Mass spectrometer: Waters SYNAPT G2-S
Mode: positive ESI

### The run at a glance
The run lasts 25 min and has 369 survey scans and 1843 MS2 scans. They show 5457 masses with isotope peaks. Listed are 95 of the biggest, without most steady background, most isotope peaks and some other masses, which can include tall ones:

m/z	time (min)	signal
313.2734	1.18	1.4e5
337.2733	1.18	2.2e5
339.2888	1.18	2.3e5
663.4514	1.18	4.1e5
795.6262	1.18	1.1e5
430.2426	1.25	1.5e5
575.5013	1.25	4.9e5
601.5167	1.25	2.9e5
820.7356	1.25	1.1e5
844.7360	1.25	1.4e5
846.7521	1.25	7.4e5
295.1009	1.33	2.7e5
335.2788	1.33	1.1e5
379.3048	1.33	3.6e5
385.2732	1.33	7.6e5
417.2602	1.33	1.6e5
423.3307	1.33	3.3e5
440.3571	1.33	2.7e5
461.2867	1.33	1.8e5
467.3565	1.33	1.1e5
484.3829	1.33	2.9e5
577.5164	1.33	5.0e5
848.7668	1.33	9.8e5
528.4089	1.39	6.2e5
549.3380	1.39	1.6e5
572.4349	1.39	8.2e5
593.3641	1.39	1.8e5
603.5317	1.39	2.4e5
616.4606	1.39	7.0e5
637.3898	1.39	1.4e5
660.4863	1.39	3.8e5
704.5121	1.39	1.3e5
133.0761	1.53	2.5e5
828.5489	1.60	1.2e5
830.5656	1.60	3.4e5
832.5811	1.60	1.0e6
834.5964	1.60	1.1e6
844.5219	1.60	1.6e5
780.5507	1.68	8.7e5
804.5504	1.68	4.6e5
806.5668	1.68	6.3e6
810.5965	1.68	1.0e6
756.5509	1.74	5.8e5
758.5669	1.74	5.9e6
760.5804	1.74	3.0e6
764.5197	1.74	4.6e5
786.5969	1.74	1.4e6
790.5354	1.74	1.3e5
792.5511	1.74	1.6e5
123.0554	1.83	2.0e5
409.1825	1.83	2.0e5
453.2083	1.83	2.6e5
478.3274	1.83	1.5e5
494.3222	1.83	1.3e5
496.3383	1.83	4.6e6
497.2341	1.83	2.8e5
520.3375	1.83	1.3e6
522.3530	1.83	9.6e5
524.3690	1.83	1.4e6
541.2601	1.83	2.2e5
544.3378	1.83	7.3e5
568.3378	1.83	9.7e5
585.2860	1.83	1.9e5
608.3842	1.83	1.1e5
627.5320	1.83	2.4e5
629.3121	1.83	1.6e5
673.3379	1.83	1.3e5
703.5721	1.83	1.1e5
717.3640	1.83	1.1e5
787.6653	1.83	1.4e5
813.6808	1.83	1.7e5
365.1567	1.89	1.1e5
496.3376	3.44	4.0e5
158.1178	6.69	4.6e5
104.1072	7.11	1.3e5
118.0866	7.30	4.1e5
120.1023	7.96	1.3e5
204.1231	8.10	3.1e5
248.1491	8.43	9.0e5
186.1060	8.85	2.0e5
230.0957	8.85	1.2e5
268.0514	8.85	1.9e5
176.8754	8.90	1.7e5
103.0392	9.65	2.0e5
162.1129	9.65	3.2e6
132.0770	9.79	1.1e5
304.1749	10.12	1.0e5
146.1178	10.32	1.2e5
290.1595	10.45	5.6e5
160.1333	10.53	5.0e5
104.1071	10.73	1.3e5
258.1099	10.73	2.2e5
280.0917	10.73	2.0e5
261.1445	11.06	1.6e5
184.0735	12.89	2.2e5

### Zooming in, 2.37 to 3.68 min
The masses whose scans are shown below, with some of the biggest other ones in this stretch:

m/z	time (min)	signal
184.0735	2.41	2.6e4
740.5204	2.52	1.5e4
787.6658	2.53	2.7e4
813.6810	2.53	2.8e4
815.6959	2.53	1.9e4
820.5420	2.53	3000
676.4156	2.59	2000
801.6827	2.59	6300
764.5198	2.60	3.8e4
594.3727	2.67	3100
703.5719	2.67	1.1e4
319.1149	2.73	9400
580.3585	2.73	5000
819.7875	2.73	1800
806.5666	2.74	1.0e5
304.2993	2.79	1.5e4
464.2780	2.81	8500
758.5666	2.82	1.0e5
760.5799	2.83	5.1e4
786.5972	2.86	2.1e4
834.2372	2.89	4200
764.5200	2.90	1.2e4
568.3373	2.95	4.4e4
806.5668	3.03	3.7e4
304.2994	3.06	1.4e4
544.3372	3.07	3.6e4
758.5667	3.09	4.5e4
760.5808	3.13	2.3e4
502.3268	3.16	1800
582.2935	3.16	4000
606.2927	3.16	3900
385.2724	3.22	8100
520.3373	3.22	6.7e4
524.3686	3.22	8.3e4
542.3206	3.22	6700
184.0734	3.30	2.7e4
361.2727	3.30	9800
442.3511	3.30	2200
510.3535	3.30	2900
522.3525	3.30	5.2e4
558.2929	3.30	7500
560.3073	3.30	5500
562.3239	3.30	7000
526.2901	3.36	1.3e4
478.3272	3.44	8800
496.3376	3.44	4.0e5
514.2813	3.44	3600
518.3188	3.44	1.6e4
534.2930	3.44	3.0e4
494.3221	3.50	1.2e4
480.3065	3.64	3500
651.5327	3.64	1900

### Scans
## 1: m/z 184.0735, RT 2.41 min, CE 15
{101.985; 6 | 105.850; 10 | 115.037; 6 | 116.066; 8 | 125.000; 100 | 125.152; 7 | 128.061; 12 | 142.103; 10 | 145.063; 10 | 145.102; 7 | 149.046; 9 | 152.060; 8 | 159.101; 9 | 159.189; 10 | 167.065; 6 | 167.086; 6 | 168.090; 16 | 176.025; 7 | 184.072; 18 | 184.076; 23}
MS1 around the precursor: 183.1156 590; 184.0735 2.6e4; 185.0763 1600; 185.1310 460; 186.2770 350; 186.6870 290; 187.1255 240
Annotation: Ion formula C5H15NO4P+; adduct and structure open. This scan alone may not settle the call.
Peak assignments: 125.000 C2H6O4P+ (C3H9N lost) | 184.072 C5H15NO4P+ precursor

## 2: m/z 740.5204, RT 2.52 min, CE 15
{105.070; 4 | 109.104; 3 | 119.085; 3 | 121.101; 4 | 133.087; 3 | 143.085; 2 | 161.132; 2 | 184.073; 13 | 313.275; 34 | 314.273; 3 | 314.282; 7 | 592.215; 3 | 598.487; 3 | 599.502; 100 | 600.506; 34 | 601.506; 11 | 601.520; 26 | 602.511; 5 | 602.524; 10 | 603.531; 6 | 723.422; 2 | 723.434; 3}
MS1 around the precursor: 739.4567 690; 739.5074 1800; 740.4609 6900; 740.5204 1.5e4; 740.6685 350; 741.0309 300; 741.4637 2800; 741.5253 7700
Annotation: Ion formula C41H75NO8P+; adduct and structure open.

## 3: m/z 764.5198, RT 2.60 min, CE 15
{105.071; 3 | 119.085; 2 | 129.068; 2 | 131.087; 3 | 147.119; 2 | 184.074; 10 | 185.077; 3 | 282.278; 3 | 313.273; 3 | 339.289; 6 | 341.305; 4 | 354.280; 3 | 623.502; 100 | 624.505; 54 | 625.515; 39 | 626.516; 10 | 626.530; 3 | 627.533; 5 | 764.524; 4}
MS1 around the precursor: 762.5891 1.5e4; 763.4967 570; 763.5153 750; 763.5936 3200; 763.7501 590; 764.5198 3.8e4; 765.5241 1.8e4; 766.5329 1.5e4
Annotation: Ion formula C43H75NO8P+; adduct and structure open.

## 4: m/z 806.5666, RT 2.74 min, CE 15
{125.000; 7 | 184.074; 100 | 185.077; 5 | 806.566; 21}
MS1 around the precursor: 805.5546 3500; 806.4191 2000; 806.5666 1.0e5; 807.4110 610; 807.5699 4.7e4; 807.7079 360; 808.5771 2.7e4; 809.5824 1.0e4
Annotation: C46H81NO8P+; most likely C46H80NO8P as [M+H]+. No structure assigned. Class: Glycerophospholipids.
Peak assignments: 125.000 C2H6O4P+ | 184.074 C5H15NO4P+ | 806.566 C46H81NO8P+ precursor

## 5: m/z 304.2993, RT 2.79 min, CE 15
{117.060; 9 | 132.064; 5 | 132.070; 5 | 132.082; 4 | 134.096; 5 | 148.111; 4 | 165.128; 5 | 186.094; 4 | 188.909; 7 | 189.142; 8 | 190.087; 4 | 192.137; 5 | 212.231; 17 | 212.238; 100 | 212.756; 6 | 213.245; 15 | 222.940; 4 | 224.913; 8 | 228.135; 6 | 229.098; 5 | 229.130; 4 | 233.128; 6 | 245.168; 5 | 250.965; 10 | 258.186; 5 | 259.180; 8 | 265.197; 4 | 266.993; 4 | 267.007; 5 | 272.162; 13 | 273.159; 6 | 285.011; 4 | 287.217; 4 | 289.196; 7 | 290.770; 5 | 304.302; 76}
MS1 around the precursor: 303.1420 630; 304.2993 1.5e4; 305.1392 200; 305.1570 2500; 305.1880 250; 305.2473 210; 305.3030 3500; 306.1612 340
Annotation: [M]+ of C21H38N; probably Benzododecinium, CCCCCCCCCCCC[N+](C)(C)Cc1ccccc1 or a near isomer. Class: Benzene and substituted derivatives.
Chance of each structure for C21H38N [M]+: Benzododecinium, CCCCCCCCCCCC[N+](C)(C)Cc1ccccc1: 0.35 | something else: 0.65
Peak assignments: 134.096 C9H12N+ (C12H26 lost) | 212.238 C14H30N+ (C7H8 lost) | 304.302 C21H38N+ precursor

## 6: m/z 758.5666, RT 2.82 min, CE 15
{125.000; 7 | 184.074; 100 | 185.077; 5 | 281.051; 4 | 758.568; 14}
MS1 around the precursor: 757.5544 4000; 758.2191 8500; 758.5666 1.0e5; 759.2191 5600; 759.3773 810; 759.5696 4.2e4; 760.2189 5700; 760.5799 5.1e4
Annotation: Fragments are those of a phosphatidylcholine. Mass fits PC 34:2, C42H80NO8P, as [M+H]+. Sum composition; the individual chains are not resolved.
Peak assignments: 125.000 C2H6O4P+ | 184.074 C5H15NO4P+ | 758.568 C42H81NO8P+ precursor

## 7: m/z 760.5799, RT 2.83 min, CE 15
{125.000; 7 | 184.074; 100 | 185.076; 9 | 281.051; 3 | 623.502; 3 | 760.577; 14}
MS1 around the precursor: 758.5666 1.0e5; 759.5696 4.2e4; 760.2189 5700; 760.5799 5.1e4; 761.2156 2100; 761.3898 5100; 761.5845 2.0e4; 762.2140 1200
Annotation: Fragments are those of a phosphatidylcholine. Mass fits PC 34:1, C42H82NO8P, as [M+H]+. Sum composition; the individual chains are not resolved.
Peak assignments: 125.000 C2H6O4P+ | 184.074 C5H15NO4P+

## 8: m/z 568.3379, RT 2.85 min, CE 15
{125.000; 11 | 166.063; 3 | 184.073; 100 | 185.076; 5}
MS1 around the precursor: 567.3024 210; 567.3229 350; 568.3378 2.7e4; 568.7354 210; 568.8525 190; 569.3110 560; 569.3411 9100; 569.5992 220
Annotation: A weak lead: LPC 22:6, C30H50NO7P, [M+H]+.
Peak assignments: 125.000 C2H6O4P+ | 184.073 C5H15NO4P+

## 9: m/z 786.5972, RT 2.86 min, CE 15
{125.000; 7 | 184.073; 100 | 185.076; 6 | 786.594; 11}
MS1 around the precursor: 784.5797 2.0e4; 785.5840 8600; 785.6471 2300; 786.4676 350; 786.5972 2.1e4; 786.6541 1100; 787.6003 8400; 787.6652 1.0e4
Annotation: Level 3: PC 36:2 | C44H84NO8P | [M+H]+.
Peak assignments: 125.000 C2H6O4P+ | 184.073 C5H15NO4P+ | 786.594 C44H85NO8P+ precursor

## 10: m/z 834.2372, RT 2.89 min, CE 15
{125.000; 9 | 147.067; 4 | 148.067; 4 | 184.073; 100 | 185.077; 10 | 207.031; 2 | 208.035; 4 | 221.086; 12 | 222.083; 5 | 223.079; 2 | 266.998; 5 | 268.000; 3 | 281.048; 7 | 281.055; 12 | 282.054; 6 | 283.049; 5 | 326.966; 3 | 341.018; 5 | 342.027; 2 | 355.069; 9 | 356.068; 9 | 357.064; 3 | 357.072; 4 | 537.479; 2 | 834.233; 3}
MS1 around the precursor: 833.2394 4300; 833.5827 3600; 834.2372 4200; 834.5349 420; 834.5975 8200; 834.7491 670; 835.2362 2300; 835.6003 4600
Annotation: Reads as siloxane background ion. This scan alone may not settle the call. The spectrum may be mixed.

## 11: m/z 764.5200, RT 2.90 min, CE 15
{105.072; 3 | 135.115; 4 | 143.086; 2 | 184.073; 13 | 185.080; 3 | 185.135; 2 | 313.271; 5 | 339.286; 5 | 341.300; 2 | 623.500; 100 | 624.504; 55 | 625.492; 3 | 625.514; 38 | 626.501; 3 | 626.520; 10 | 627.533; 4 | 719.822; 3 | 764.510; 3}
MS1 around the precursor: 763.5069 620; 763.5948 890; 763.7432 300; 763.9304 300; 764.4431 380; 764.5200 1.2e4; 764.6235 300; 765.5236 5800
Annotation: Ion formula C43H75NO8P+; adduct and structure open.
Peak assignments: 184.073 C5H15NO4P+

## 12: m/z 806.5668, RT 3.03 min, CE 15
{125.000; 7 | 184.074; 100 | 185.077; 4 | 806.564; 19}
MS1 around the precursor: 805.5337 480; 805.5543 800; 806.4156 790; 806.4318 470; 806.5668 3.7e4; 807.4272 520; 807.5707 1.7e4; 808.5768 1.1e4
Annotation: C46H81NO8P+; most likely C46H80NO8P as [M+H]+. No structure assigned. Class: Glycerophospholipids.
Peak assignments: 125.000 C2H6O4P+ | 184.074 C5H15NO4P+ | 806.564 C46H81NO8P+ precursor

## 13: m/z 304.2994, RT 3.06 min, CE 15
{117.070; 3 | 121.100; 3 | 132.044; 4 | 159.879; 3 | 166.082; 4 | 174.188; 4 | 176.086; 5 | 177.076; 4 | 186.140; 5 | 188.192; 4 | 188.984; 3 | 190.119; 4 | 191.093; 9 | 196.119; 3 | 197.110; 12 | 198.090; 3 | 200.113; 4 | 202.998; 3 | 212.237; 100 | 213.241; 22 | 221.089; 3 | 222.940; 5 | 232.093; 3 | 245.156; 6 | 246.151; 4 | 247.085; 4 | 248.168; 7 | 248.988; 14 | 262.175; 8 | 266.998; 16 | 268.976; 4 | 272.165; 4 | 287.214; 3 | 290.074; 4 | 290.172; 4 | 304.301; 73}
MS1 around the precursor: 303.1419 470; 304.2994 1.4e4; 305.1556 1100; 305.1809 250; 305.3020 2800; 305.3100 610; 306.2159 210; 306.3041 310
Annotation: Benzododecinium, CCCCCCCCCCCC[N+](C)(C)Cc1ccccc1 or a close isomer (C21H38N, [M]+). This scan alone may not settle the call.
Peak assignments: 212.237 C14H30N+ (C7H8 lost) | 304.301 C21H38N+ precursor

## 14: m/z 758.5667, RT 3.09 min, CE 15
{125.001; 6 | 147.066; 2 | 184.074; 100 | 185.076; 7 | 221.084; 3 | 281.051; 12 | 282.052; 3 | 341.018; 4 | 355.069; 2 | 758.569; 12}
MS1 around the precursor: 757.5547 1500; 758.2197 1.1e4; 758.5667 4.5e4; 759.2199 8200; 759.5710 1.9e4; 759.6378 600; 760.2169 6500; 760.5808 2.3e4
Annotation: Fragments are those of a phosphatidylcholine. Mass fits PC 34:2, C42H80NO8P, as [M+H]+.
Peak assignments: 125.001 C2H6O4P+ | 184.074 C5H15NO4P+ | 758.569 C42H81NO8P+ precursor

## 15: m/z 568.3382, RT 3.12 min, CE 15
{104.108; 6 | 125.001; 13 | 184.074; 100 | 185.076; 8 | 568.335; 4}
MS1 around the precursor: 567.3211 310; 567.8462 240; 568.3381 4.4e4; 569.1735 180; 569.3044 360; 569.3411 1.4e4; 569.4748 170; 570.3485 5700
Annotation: Lipid: LPC 22:6 (C30H50NO7P, [M+H]+).
Peak assignments: 104.108 C5H14NO+ | 125.001 C2H6O4P+ | 184.074 C5H15NO4P+ | 568.335 C30H51NO7P+ precursor

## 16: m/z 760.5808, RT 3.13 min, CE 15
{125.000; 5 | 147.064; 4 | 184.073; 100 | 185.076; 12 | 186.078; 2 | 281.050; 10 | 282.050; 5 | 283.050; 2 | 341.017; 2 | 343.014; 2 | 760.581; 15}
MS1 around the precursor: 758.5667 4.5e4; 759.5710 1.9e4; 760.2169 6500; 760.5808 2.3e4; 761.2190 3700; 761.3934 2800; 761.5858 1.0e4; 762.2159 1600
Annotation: Lipid: PC 34:1 (C42H82NO8P, [M+H]+).
Peak assignments: 125.000 C2H6O4P+ | 184.073 C5H15NO4P+ | 760.581 C42H83NO8P+ precursor

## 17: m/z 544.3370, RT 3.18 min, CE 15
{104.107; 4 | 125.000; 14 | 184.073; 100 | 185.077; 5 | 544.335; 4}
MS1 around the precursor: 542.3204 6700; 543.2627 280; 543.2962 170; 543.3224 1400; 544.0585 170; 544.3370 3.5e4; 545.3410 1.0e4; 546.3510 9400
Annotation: Probably LPC 20:4, C28H50NO7P, as [M+H]+.
Peak assignments: 104.107 C5H14NO+ | 125.000 C2H6O4P+ | 184.073 C5H15NO4P+ | 544.335 C28H51NO7P+ precursor

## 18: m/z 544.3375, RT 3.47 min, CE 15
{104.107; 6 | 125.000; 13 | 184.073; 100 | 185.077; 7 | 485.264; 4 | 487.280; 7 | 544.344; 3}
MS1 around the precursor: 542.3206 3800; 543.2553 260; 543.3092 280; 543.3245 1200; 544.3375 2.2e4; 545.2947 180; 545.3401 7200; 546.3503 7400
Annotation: [M+H]+ of LPC 20:4, C28H50NO7P.
Peak assignments: 104.107 C5H14NO+ | 125.000 C2H6O4P+ | 184.073 C5H15NO4P+ | 544.344 C28H51NO7P+ precursor

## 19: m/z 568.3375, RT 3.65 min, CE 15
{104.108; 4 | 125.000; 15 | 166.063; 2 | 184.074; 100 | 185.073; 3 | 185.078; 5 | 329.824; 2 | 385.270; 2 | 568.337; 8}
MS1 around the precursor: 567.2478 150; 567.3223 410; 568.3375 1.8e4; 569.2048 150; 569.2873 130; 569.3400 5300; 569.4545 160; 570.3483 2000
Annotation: Fragments are those of a lysophosphatidylcholine. Mass fits LPC 22:6, C30H50NO7P, as [M+H]+.
Peak assignments: 125.000 C2H6O4P+ | 184.074 C5H15NO4P+ | 568.337 C30H51NO7P+ precursor

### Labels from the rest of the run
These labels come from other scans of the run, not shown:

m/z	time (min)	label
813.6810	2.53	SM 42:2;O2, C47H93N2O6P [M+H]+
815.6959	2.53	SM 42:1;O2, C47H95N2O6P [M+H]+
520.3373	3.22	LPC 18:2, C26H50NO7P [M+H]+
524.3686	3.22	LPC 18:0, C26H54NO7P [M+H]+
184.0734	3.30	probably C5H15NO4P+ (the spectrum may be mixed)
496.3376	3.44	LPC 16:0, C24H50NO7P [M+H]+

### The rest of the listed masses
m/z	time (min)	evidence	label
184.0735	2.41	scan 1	probably C5H15NO4P+
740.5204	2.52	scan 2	probably C41H75NO8P+
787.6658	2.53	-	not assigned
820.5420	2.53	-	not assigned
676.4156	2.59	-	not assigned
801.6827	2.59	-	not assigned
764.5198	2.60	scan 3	probably C43H75NO8P+
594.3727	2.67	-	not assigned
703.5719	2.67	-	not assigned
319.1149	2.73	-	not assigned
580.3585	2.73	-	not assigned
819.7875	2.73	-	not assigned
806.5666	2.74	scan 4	probably C46H80NO8P [M+H]+
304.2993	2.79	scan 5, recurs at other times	likely Benzododecinium or an isomer, C21H38N [M]+, usually a lab contaminant (perhaps background, or a peak's tail)
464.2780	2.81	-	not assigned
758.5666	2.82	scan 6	PC 34:2, C42H80NO8P [M+H]+
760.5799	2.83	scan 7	PC 34:1, C42H82NO8P [M+H]+
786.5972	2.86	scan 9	PC 36:2, C44H84NO8P [M+H]+
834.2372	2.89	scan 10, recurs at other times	probably a siloxane background ion (perhaps background, or a peak's tail)
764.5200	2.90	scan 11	C43H75NO8P+
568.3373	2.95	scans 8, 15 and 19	LPC 22:6, C30H50NO7P [M+H]+
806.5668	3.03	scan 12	probably C46H80NO8P [M+H]+
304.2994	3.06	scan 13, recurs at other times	likely Benzododecinium or an isomer, C21H38N [M]+, usually a lab contaminant (perhaps background, or a peak's tail)
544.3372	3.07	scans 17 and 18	likely LPC 20:4, C28H50NO7P [M+H]+
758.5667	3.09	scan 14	PC 34:2, C42H80NO8P [M+H]+
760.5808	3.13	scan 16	PC 34:1, C42H82NO8P [M+H]+
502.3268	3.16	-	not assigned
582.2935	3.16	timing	probably [M+K]+ of the molecule that gives 544.3372 (likely LPC 20:4)
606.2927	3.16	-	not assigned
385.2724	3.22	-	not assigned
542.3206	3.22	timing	probably [M+Na]+ of the molecule that gives 520.3373 (LPC 18:2)
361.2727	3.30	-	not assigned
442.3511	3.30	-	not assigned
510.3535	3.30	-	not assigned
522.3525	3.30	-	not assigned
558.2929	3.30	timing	probably [M+K]+ of the molecule that gives 520.3373 (LPC 18:2)
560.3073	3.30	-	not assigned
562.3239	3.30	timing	probably [M+K]+ of the molecule that gives 524.3686 (LPC 18:0)
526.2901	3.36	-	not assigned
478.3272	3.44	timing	probably [M+H-H2O]+ of the molecule that gives 496.3376 (LPC 16:0)
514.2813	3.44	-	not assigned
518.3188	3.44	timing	probably [M+Na]+ of the molecule that gives 496.3376 (LPC 16:0)
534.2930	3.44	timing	probably [M+K]+ of the molecule that gives 496.3376 (LPC 16:0)
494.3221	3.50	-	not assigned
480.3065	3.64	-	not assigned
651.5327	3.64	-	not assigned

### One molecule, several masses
- At 3.07 min, 2 masses probably come from one molecule, likely LPC 20:4 (C28H50NO7P): 544.3372 [M+H]+ and 582.2935 [M+K]+.
- At 3.22 min, 2 masses probably come from one molecule, LPC 18:0 (C26H54NO7P): 524.3686 [M+H]+ and 562.3239 [M+K]+.
- At 3.22 min, 3 masses probably come from one molecule, LPC 18:2 (C26H50NO7P): 520.3373 [M+H]+, 542.3206 [M+Na]+ and 558.2929 [M+K]+.
- At 3.44 min, 4 masses probably come from one molecule, LPC 16:0 (C24H50NO7P): 496.3376 [M+H]+, 518.3188 [M+Na]+, 534.2930 [M+K]+ and 478.3272 [M+H-H2O]+.